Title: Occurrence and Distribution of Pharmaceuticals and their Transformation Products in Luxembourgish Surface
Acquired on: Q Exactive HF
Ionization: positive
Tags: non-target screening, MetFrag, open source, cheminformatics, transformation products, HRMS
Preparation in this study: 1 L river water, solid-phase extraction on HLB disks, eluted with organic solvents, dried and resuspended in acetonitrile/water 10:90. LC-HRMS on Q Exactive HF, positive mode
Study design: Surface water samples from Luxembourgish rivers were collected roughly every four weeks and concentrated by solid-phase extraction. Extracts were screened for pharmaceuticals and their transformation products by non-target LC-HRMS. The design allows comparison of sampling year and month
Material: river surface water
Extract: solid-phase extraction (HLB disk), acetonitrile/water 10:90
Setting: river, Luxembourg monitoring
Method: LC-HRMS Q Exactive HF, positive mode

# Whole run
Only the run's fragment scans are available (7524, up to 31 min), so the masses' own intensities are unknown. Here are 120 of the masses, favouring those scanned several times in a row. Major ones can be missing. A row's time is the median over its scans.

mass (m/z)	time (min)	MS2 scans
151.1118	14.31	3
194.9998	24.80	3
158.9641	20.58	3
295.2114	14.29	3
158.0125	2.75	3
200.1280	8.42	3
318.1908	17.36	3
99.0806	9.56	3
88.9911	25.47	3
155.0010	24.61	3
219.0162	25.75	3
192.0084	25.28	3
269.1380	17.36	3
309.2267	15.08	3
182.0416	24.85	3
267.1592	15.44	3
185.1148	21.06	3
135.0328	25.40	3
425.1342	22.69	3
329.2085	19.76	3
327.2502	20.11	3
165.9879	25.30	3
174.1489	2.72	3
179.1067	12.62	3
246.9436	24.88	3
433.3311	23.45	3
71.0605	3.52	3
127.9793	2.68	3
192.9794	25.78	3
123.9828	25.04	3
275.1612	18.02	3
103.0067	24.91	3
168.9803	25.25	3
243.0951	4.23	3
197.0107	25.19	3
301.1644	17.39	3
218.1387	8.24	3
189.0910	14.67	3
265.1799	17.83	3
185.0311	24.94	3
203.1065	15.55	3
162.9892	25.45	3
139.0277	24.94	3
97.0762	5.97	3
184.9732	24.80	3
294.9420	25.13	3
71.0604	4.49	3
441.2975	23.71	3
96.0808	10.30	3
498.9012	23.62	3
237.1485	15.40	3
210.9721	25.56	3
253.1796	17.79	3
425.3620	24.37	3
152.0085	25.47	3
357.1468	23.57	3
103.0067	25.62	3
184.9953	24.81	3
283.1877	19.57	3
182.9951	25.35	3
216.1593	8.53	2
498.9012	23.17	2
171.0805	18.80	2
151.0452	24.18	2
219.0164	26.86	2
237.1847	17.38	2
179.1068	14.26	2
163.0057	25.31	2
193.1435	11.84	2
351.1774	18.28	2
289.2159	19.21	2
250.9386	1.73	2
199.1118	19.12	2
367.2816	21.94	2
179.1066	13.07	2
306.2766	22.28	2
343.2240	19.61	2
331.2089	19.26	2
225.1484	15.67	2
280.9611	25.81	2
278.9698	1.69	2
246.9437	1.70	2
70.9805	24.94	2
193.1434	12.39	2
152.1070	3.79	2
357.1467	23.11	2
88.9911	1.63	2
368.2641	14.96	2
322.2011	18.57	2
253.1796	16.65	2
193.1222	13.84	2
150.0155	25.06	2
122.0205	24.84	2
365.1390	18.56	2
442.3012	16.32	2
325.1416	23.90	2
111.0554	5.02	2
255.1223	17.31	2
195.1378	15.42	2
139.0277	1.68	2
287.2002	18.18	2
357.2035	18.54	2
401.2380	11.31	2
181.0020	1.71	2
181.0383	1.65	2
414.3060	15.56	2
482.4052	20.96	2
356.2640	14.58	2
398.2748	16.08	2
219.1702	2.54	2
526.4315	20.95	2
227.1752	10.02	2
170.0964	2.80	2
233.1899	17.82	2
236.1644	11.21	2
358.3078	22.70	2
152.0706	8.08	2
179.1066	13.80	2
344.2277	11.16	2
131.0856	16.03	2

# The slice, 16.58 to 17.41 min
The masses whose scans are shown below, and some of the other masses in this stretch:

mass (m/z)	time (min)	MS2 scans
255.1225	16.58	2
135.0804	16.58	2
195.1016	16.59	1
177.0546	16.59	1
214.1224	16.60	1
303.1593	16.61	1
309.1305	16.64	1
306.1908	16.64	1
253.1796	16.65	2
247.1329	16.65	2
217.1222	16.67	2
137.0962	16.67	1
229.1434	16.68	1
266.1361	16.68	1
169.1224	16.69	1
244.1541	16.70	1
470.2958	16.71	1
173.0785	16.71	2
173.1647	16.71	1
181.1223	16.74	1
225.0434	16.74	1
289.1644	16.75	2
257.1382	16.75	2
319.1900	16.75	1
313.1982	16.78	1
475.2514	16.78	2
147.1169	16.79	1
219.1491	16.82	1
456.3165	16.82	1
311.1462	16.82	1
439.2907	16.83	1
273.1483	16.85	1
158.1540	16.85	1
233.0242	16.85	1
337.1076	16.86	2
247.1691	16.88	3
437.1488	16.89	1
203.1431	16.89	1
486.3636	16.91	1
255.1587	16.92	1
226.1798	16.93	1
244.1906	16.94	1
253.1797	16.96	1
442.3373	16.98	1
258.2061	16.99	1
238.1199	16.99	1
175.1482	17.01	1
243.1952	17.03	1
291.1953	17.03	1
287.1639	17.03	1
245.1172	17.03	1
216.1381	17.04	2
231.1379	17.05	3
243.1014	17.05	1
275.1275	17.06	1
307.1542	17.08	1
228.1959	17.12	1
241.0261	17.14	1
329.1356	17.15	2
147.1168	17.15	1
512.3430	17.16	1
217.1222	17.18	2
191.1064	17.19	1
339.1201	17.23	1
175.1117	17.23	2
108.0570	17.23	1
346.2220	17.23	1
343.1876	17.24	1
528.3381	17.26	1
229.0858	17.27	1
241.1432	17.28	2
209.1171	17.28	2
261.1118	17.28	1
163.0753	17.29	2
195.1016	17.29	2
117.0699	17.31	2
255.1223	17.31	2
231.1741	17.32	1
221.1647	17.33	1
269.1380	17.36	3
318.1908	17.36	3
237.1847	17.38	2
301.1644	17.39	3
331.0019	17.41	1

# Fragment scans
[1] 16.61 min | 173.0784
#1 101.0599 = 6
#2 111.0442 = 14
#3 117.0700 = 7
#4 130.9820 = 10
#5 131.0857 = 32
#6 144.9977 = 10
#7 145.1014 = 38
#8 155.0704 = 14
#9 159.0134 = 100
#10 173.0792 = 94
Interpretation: Best ion formula, uncertain: C6H14NaO4+. Another ion of the same compound would help confirm this.

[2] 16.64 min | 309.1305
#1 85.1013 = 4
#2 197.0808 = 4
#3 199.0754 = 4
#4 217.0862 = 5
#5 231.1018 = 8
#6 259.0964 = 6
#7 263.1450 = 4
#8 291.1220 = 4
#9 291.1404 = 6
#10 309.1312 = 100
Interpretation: Best ion formula, uncertain: C14H22NaO6+. Another ion of the same compound would help confirm this.
Peaks: 85.1013 C6H13+; 197.0808 C10H13O4+ (C4H9NaO2 lost); 199.0754 C13H11O2+; 217.0862 C13H13O3+; 231.1018 C14H15O3+; 291.1220 C14H20NaO5+ (H2O lost); 309.1312 C14H22NaO6+ precursor

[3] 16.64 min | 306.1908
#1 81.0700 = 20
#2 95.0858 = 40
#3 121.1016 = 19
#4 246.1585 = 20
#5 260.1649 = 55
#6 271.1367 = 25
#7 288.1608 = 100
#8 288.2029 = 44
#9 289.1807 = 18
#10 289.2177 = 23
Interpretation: Best ion formula, uncertain: C14H28NO6+. The call may need more than this one scan.

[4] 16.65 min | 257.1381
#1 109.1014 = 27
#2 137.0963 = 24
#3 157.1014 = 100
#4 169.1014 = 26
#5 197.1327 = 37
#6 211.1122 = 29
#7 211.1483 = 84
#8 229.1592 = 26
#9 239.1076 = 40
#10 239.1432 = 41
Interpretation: Best ion formula, uncertain: C13H21O5+. Another ion of the same compound would help confirm this.

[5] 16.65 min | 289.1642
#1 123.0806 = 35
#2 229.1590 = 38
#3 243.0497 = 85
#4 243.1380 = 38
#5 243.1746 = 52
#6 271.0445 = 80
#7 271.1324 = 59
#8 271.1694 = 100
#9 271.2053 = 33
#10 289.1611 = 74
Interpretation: Best ion formula, uncertain: C14H25O6+. Another ion of the same compound would help confirm this.

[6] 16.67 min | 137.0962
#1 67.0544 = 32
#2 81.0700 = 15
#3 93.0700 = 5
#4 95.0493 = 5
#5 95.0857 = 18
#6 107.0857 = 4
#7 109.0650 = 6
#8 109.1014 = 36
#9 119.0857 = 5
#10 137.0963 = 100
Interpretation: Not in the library, but it fragments like FA 9:2 offset by -18.0106 = -H2O. That gives C9H13O+. Probably water lost: an anhydro form, or an in-source dehydration ion of the same compound; the site is not known. The link is tentative.
Peaks: 67.0544 C5H7+ (C4H6O lost); 81.0700 C6H9+ (C3H4O lost); 93.0700 C7H9+ (C2H4O lost); 95.0493 C6H7O+ (C3H6 lost); 95.0857 C7H11+ (C2H2O lost); 107.0857 C8H11+ (CH2O lost); 109.0650 C7H9O+ (C2H4 lost); 109.1014 C8H13+ (CO lost); 119.0857 C9H11+ (H2O lost); 137.0963 C9H13O+ precursor

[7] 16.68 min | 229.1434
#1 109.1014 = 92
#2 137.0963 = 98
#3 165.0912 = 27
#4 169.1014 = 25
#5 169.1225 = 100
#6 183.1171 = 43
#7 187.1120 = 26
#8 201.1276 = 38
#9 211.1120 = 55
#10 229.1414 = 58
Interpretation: C12H21O4+; most likely C12H20O4 as [M+H]+. No structure assigned.
Candidates for C12H20O4 [M+H]+, with the chance of each: COC(=O)C1CCC(C)(C(=O)OC)C1(C)C (0.07); 1,10-dimethyl ester-2-decenedioic acid, COC(=O)C=CCCCCCCC(=O)OC (0.05); not listed (0.88)
Peaks: 109.1014 C8H13+ (C4H8O4 lost); 137.0963 C9H13O+ (C3H8O3 lost); 165.0912 C10H13O2+; 169.1225 C10H17O2+ (C2H4O2 lost); 229.1414 C12H21O4+ precursor

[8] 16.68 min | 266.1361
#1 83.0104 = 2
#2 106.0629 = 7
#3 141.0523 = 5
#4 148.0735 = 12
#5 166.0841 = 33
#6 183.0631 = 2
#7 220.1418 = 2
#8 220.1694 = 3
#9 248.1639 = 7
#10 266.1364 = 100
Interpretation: Tentatively Icaridin acid, CCC(C)OC(=O)N1CCCCC1CC(=O)O or a related isomer (C12H21NO4, [M+Na]+).
Peaks: 83.0104 C2H4NaO2+ (C10H17NO2 lost); 106.0629 C5H9NNa+ (C7H12O4 lost); 141.0523 C5H10NaO3+ (C7H11NO lost); 148.0735 C7H11NNaO+ (C5H10O3 lost); 166.0841 C7H13NNaO2+ (C5H8O2 lost); 183.0631 C7H12NaO4+ (C5H9N lost); 266.1364 C12H21NNaO4+ precursor

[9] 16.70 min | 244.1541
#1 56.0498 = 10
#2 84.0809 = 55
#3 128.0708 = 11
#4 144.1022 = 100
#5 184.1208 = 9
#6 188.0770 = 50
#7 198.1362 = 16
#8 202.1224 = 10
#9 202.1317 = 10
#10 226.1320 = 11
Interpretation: Elutes with scan 8, and the two masses fit one molecule, C12H21NO4, as [M+Na]+ there and [M+H]+ here. That would make the ion C12H22NO4+.
Peaks: 56.0498 C3H6N+ (C9H16O4 lost); 84.0809 C5H10N+ (C7H12O4 lost); 128.0708 C6H10NO2+ (C6H12O2 lost); 144.1022 C7H14NO2+ (C5H8O2 lost)

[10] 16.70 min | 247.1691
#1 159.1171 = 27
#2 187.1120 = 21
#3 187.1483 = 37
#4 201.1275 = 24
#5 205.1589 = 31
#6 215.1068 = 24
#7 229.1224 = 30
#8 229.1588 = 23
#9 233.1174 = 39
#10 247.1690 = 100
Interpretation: Ion formula C16H23O2+; adduct and structure open.
Peaks: 159.1171 C12H15+ (C4H8O2 lost); 187.1120 C13H15O+ (C3H8O lost); 187.1483 C14H19+ (C2H4O2 lost); 201.1275 C14H17O+ (C2H6O lost); 205.1589 C14H21O+ (C2H2O lost); 229.1588 C16H21O+ (H2O lost); 247.1690 C16H23O2+ precursor

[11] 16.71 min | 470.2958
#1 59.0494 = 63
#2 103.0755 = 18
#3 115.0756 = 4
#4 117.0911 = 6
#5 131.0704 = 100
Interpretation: C21H44NO10+; most likely C21H40O10 as [M+NH4]+. No structure assigned.
Peaks: 59.0494 C3H7O+; 103.0755 C5H11O2+; 115.0756 C6H11O2+; 117.0911 C6H13O2+; 131.0704 C6H11O3+

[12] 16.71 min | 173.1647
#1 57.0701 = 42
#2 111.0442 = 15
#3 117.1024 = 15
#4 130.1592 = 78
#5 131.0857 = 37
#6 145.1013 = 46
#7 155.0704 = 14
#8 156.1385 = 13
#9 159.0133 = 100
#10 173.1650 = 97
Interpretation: C9H21N2O+; most likely C9H20N2O as [M+H]+. No structure assigned.

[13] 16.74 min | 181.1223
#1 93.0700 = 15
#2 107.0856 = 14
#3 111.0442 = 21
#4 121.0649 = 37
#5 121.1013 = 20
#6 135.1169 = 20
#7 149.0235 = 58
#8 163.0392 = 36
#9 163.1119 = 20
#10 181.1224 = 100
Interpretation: Ion formula C11H17O2+; adduct and structure open.
Peaks: 93.0700 C7H9+ (C4H8O2 lost); 107.0856 C8H11+ (C3H6O2 lost); 111.0442 C6H7O2+ (C5H10 lost); 121.0649 C8H9O+ (C3H8O lost); 121.1013 C9H13+ (C2H4O2 lost); 135.1169 C10H15+ (CH2O2 lost); 163.1119 C11H15O+ (H2O lost); 181.1224 C11H17O2+ precursor

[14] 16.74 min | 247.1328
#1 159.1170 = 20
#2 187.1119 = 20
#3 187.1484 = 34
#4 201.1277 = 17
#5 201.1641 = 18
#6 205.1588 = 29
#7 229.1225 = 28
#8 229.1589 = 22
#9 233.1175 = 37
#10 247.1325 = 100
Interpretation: Ion formula C15H19O3+; adduct and structure open.
Peaks: 159.1170 C12H15+ (C3H4O3 lost); 187.1119 C13H15O+ (C2H4O2 lost); 201.1277 C14H17O+ (CH2O2 lost); 229.1225 C15H17O2+ (H2O lost); 233.1175 C14H17O3+ (CH2 lost); 247.1325 C15H19O3+ precursor

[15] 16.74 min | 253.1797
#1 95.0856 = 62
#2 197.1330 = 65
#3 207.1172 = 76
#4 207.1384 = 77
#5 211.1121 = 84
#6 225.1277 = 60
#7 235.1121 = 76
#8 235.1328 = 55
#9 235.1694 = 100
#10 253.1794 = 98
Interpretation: Ion formula C15H25O3+; adduct and structure open.
Peaks: 95.0856 C7H11+ (C8H14O3 lost); 207.1384 C13H19O2+ (C2H6O lost); 235.1694 C15H23O2+ (H2O lost); 253.1794 C15H25O3+ precursor

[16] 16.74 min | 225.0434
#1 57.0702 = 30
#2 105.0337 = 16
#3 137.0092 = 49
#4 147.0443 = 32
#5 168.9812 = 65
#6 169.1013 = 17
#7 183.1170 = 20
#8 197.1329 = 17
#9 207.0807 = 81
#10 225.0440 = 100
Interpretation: Best ion formula, uncertain: C8H17OS3+.

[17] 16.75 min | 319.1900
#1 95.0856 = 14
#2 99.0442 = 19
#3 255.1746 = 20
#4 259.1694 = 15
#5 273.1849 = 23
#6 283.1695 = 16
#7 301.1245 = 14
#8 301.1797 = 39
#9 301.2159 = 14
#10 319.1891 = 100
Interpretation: Ion formula C19H27O4+; adduct and structure open.
Peaks: 95.0856 C7H11+; 99.0442 C5H7O2+; 255.1746 C18H23O+ (CH2O2 + H2O lost); 259.1694 C17H23O2+ (C2H4O2 lost); 273.1849 C18H25O2+ (CH2O2 lost); 283.1695 C19H23O2+ (2 H2O lost); 301.1797 C19H25O3+ (H2O lost); 319.1891 C19H27O4+ precursor

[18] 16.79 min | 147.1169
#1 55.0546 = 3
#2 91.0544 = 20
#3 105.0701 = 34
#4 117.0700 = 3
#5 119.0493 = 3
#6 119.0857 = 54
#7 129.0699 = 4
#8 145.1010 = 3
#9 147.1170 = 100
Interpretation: Ion formula C11H15+; adduct and structure open.
Peaks: 55.0546 C4H7+ (C7H8 lost); 91.0544 C7H7+ (C4H8 lost); 105.0701 C8H9+ (C3H6 lost); 117.0700 C9H9+ (C2H6 lost); 119.0857 C9H11+ (C2H4 lost); 147.1170 C11H15+ precursor

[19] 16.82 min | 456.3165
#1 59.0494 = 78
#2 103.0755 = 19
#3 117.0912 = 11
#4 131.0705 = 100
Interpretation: C21H46NO9+; most likely C21H42O9 as [M+NH4]+. No structure assigned.
Candidates for C21H42O9 [M+NH4]+, with the chance of each: CC(O)COC(C)COC(C)COC(C)COC(C)COC(C)COC(C)C(=O)O (in silico) (0.15); CC(O)COC(C)COC(C)COC(C)COC(C)COC(C)COCCC(=O)O (0.05); not listed (0.80)
Peaks: 59.0494 C3H7O+; 103.0755 C5H11O2+; 117.0912 C6H13O2+; 131.0705 C6H11O3+

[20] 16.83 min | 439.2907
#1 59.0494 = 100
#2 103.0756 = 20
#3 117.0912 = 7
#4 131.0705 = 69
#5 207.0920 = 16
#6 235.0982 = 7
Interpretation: Appears at about the same time as scan 19, and together they fit one molecule, C21H42O9, as [M+NH4]+ there and [M+H]+ here. The ion is then C21H43O9+.
Candidates for C21H42O9 [M+H]+, with the chance of each: CC(O)COC(C)COC(C)COC(C)COC(C)COC(C)COC(C)C(=O)O (in silico) (0.17); CC(O)COC(C)COC(C)COC(C)COC(C)COC(C)COCCC(=O)O (0.08); not listed (0.75)
Peaks: 59.0494 C3H7O+; 103.0756 C5H11O2+; 117.0912 C6H13O2+; 131.0705 C6H11O3+

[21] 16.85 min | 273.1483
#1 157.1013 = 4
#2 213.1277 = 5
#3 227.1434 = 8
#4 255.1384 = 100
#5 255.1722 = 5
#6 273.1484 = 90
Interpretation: Ion formula C17H21O3+; adduct and structure open.
Peaks: 157.1013 C12H13+ (C5H8O3 lost); 213.1277 C15H17O+ (C2H4O2 lost); 227.1434 C16H19O+ (CH2O2 lost); 255.1384 C17H19O2+ (H2O lost); 273.1484 C17H21O3+ precursor

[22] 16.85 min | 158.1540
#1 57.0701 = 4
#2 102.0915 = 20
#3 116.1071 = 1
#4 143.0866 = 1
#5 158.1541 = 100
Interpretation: C9H20NO+; most likely C9H19NO as [M+H]+. No structure assigned.
Peaks: 57.0701 C4H9+ (C5H11NO lost); 102.0915 C5H12NO+ (C4H8 lost); 116.1071 C6H14NO+ (C3H6 lost); 158.1541 C9H20NO+ precursor

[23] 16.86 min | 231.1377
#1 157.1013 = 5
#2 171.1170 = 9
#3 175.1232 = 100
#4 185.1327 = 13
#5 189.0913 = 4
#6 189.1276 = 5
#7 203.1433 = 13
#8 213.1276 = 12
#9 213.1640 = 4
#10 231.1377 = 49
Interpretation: Ion formula C15H19O2+; adduct and structure open.

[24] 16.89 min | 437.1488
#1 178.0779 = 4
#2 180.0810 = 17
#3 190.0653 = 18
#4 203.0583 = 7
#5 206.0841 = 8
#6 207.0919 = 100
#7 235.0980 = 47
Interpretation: Putatively Losartan carboxylic acid (C22H21ClN6O2, [M+H]+): CCCCc1nc(Cl)c(C(=O)O)n1Cc1ccc(-c2ccccc2-c2nn[nH]n2)cc1.
Peaks: 180.0810 C13H10N+; 190.0653 C14H8N+; 203.0583 C8H12ClN2O2+ from *n1c(CCCC)nc(Cl)c1C(=O)O; 207.0919 C14H11N2+; 235.0980 C14H11N4+ from *Cc1ccc(-c2ccccc2-c2nn[nH]n2)cc1

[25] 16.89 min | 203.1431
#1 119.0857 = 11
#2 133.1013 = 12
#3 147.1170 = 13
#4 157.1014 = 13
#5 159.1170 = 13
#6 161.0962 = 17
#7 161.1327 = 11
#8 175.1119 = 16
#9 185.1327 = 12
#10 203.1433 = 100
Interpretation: Ion formula C14H19O+; adduct and structure open.
Peaks: 119.0857 C9H11+ (C5H8O lost); 133.1013 C10H13+ (C4H6O lost); 147.1170 C11H15+ (C3H4O lost); 157.1014 C12H13+ (C2H6O lost); 159.1170 C12H15+ (C2H4O lost); 161.0962 C11H13O+ (C3H6 lost); 161.1327 C12H17+ (C2H2O lost); 175.1119 C12H15O+ (C2H4 lost); 185.1327 C14H17+ (H2O lost); 203.1433 C14H19O+ precursor

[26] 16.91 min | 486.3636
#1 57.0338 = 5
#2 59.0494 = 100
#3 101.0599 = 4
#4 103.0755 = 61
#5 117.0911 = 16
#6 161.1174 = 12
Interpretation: C23H52NO9+; most likely C23H48O9 as [M+NH4]+. No structure assigned.
Candidates for C23H48O9 [M+NH4]+, with the chance of each: CC(O)COC(C)COC(C)COC(C)COC(C)COC(C)COC(C)COCCO (in silico) (0.09); CC(CO)OCC(C)OCC(C)OCC(C)OCC(C)OCC(C)OCC(C)OCCO (in silico) (0.03); not listed (0.88)
Peaks: 57.0338 C3H5O+; 59.0494 C3H7O+; 101.0599 C5H9O2+; 103.0755 C5H11O2+; 117.0911 C6H13O2+; 161.1174 C8H17O3+

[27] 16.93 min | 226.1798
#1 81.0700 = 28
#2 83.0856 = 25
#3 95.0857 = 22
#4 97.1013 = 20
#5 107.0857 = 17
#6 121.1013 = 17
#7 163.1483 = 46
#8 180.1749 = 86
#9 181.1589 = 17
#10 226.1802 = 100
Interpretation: Ion formula C13H24NO2+; adduct and structure open.
Peaks: 81.0700 C6H9+ (C7H15NO2 lost); 83.0856 C6H11+ (C7H13NO2 lost); 95.0857 C7H11+ (C6H13NO2 lost); 97.1013 C7H13+ (C6H11NO2 lost); 107.0857 C8H11+ (C5H13NO2 lost); 121.1013 C9H13+ (C4H11NO2 lost); 163.1483 C12H19+ (CH5NO2 lost); 180.1749 C12H22N+ (CH2O2 lost); 181.1589 C12H21O+ (CH3NO lost); 226.1802 C13H24NO2+ precursor

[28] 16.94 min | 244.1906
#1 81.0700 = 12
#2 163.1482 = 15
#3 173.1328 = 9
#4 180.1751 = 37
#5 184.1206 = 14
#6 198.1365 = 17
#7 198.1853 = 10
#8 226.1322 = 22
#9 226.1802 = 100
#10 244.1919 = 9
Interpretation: C13H26NO3+; most likely C13H25NO3 as [M+H]+. No structure assigned.
Peaks: 81.0700 C6H9+ (C7H17NO3 lost); 163.1482 C12H19+; 173.1328 C13H17+; 180.1751 C12H22N+ (CH2O2 + H2O lost); 198.1853 C12H24NO+ (CH2O2 lost); 226.1802 C13H24NO2+ (H2O lost); 244.1919 C13H26NO3+ precursor

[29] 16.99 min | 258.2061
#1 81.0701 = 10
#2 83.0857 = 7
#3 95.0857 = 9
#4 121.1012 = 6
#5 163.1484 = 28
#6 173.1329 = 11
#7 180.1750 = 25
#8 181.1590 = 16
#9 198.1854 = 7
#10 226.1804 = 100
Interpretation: C14H28NO3+; most likely C14H27NO3 as [M+H]+. No structure assigned. Class: Fatty Acyls.
Candidates for C14H27NO3 [M+H]+, with the chance of each: COC(=O)CCCCCCCCCCCC(N)=O (in silico) (0.09); 14-amino-14-oxotetradecanoic acid, NC(=O)CCCCCCCCCCCCC(=O)O (in silico) (0.03); not listed (0.88)
Peaks: 81.0701 C6H9+ (C8H19NO3 lost); 83.0857 C6H11+ (C8H17NO3 lost); 95.0857 C7H11+ (C7H17NO3 lost); 121.1012 C9H13+; 163.1484 C12H19+; 173.1329 C13H17+; 180.1750 C12H22N+ (C2H6O3 lost); 181.1590 C12H21O+ (C2H7NO2 lost); 198.1854 C12H24NO+ (C2H4O2 lost); 226.1804 C13H24NO2+ (CH4O lost)

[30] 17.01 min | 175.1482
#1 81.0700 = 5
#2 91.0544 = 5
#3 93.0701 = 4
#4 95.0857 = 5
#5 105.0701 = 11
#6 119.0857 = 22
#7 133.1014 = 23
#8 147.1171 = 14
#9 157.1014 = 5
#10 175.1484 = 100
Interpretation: Ion formula C13H19+; adduct and structure open.
Candidates for C13H20O [M+H-H2O]+, with the chance of each: 2,5,5-trimethyl-1,3,6,7-tetrahydronaphthalen-2-ol, CC1(O)CC=C2C(=CCCC2(C)C)C1 (0.12); CC1=CC2=CC(O)CC(C)(C)C2CC1 (in silico) (0.03); not listed (0.85)
Peaks: 81.0700 C6H9+ (C7H10 lost); 91.0544 C7H7+ (C6H12 lost); 93.0701 C7H9+ (C6H10 lost); 95.0857 C7H11+ (C6H8 lost); 105.0701 C8H9+ (C5H10 lost); 119.0857 C9H11+ (C4H8 lost); 133.1014 C10H13+ (C3H6 lost); 147.1171 C11H15+ (C2H4 lost); 175.1484 C13H19+ precursor

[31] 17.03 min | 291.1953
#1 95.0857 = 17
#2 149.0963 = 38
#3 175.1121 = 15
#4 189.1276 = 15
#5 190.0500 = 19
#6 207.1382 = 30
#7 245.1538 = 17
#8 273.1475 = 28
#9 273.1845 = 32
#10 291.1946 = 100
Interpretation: Ion formula C18H27O3+; adduct and structure open.
Peaks: 95.0857 C7H11+ (C11H16O3 lost); 149.0963 C10H13O+ (C8H14O2 lost); 175.1121 C12H15O+ (C6H12O2 lost); 189.1276 C13H17O+ (C5H10O2 lost); 207.1382 C13H19O2+ (C5H8O lost); 245.1538 C16H21O2+ (C2H6O lost); 273.1845 C18H25O2+ (H2O lost); 291.1946 C18H27O3+ precursor

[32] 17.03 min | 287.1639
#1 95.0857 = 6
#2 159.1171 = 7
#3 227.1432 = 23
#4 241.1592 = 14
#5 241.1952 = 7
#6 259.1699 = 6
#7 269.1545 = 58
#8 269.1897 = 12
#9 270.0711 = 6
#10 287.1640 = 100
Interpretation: Ion formula C18H23O3+; adduct and structure open.
Peaks: 95.0857 C7H11+ (C11H12O3 lost); 159.1171 C12H15+ (C6H8O3 lost); 227.1432 C16H19O+ (C2H4O2 lost); 241.1592 C17H21O+ (CH2O2 lost); 259.1699 C17H23O2+ (CO lost); 269.1545 C18H21O2+ (H2O lost); 287.1640 C18H23O3+ precursor

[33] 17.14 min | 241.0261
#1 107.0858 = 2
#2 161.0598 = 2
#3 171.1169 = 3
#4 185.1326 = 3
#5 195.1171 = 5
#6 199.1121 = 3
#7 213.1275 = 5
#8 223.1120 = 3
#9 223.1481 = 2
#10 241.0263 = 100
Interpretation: Precursor loses HPO3 to 161.0598.

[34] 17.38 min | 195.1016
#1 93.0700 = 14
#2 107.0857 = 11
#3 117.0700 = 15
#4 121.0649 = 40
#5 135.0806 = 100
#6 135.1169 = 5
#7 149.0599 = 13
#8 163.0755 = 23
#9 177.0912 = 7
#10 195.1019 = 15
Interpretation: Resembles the [M+H-H2O]+ spectrum of Vanylglycol (COc1cc(C(O)CO)ccc1O, m/z 167.0703); the precursor differs by +C2H4. That gives C11H15O3+. The scaffold is a hypothesis.
Peaks: 107.0857 C8H11+ (C3H4O3 lost); 121.0649 C8H9O+ (C3H6O2 lost); 135.0806 C9H11O+ (C2H4O2 lost); 149.0599 C9H9O2+ (C2H6O lost); 163.0755 C10H11O2+ (CH4O lost); 177.0912 C11H13O2+ (H2O lost); 195.1019 C11H15O3+ precursor

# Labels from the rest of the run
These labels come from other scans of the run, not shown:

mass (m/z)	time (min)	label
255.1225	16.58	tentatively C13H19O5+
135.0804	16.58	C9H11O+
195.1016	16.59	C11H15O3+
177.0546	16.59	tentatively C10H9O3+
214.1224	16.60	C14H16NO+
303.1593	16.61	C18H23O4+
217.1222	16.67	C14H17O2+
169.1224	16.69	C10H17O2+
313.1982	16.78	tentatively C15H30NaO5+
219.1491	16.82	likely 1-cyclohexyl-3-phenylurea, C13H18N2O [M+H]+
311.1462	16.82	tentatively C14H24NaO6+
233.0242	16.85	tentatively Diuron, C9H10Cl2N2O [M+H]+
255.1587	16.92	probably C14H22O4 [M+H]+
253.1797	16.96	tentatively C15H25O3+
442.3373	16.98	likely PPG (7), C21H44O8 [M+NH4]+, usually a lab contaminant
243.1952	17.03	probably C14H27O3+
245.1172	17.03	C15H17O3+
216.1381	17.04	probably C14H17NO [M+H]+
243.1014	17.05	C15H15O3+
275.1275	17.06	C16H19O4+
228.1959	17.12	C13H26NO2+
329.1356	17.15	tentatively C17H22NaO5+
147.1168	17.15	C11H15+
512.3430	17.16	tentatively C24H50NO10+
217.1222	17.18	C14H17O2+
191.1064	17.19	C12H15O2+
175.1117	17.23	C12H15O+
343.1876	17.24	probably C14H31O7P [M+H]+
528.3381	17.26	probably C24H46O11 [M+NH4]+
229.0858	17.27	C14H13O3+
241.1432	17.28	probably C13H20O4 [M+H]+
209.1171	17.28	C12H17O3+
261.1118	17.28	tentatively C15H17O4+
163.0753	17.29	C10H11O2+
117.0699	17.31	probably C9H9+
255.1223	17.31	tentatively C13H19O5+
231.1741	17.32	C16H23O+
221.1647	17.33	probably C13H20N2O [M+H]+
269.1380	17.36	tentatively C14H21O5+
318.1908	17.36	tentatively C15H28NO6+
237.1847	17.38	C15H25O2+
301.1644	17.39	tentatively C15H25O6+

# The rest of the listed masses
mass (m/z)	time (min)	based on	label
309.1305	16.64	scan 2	tentatively C14H22NaO6+
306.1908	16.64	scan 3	tentatively C14H28NO6+
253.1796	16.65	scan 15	C15H25O3+
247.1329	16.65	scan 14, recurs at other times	C15H19O3+ (perhaps background, or a peak's tail)
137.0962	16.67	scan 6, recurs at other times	C9H13O+ (perhaps background, or a peak's tail)
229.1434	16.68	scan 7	probably C12H20O4 [M+H]+
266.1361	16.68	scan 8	tentatively Icaridin acid or an isomer, C12H21NO4 [M+Na]+
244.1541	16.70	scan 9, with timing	probably [M+H]+ of the molecule that gives 266.1361 (tentatively Icaridin acid or an isomer)
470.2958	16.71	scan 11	probably C21H40O10 [M+NH4]+
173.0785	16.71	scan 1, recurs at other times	tentatively C6H14NaO4+ (perhaps background, or a peak's tail)
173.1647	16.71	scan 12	probably C9H20N2O [M+H]+
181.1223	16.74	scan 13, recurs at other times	C11H17O2+ (perhaps background, or a peak's tail)
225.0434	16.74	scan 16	tentatively C8H17OS3+
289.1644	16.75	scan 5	tentatively C14H25O6+
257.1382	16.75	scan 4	tentatively C13H21O5+
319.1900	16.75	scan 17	C19H27O4+
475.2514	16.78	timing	probably [M+Na]+ of the molecule that gives 470.2958 (C21H40O10)
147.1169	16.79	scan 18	C11H15+
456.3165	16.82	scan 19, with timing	probably [M+NH4]+ of the molecule that gives 439.2907 (C21H42O9)
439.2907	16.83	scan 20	probably C21H42O9 [M+H]+
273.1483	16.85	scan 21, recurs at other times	C17H21O3+ (perhaps background, or a peak's tail)
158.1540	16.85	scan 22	probably C9H19NO [M+H]+
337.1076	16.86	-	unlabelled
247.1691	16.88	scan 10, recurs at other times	C16H23O2+ (perhaps background, or a peak's tail)
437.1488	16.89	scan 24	putatively Losartan carboxylic acid, C22H21ClN6O2 [M+H]+
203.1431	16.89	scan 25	C14H19O+
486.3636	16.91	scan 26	probably C23H48O9 [M+NH4]+
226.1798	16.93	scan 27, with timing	probably [M+H-H2O]+ of the molecule that gives 244.1906 (C13H25NO3)
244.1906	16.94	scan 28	probably C13H25NO3 [M+H]+
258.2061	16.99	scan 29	probably C14H27NO3 [M+H]+
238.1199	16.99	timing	probably [M+Na]+ of the molecule that gives 216.1381 (C14H17NO)
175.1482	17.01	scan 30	C13H19+
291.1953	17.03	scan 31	C18H27O3+
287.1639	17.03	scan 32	C18H23O3+
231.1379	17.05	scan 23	probably C15H19O2+
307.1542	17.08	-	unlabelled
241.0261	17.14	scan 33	unlabelled
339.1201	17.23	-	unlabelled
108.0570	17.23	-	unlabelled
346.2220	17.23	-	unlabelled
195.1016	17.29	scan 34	C11H15O3+
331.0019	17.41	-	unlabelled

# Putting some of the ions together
- At 16.68 min, 2 masses probably come from one molecule, tentatively Icaridin acid or an isomer (C12H21NO4): 266.1361 [M+Na]+ and 244.1541 [M+H]+.
- At 16.71 min, 2 masses probably come from one molecule, C21H40O10: 470.2958 [M+NH4]+ and 475.2514 [M+Na]+.
- At 16.83 min, 2 masses probably come from one molecule, C21H42O9: 439.2907 [M+H]+ and 456.3165 [M+NH4]+.
- At 16.94 min, 2 masses probably come from one molecule, C13H25NO3: 244.1906 [M+H]+ and 226.1798 [M+H-H2O]+.
- At 17.04 min, 2 masses probably come from one molecule, C14H17NO: 216.1381 [M+H]+ and 238.1199 [M+Na]+.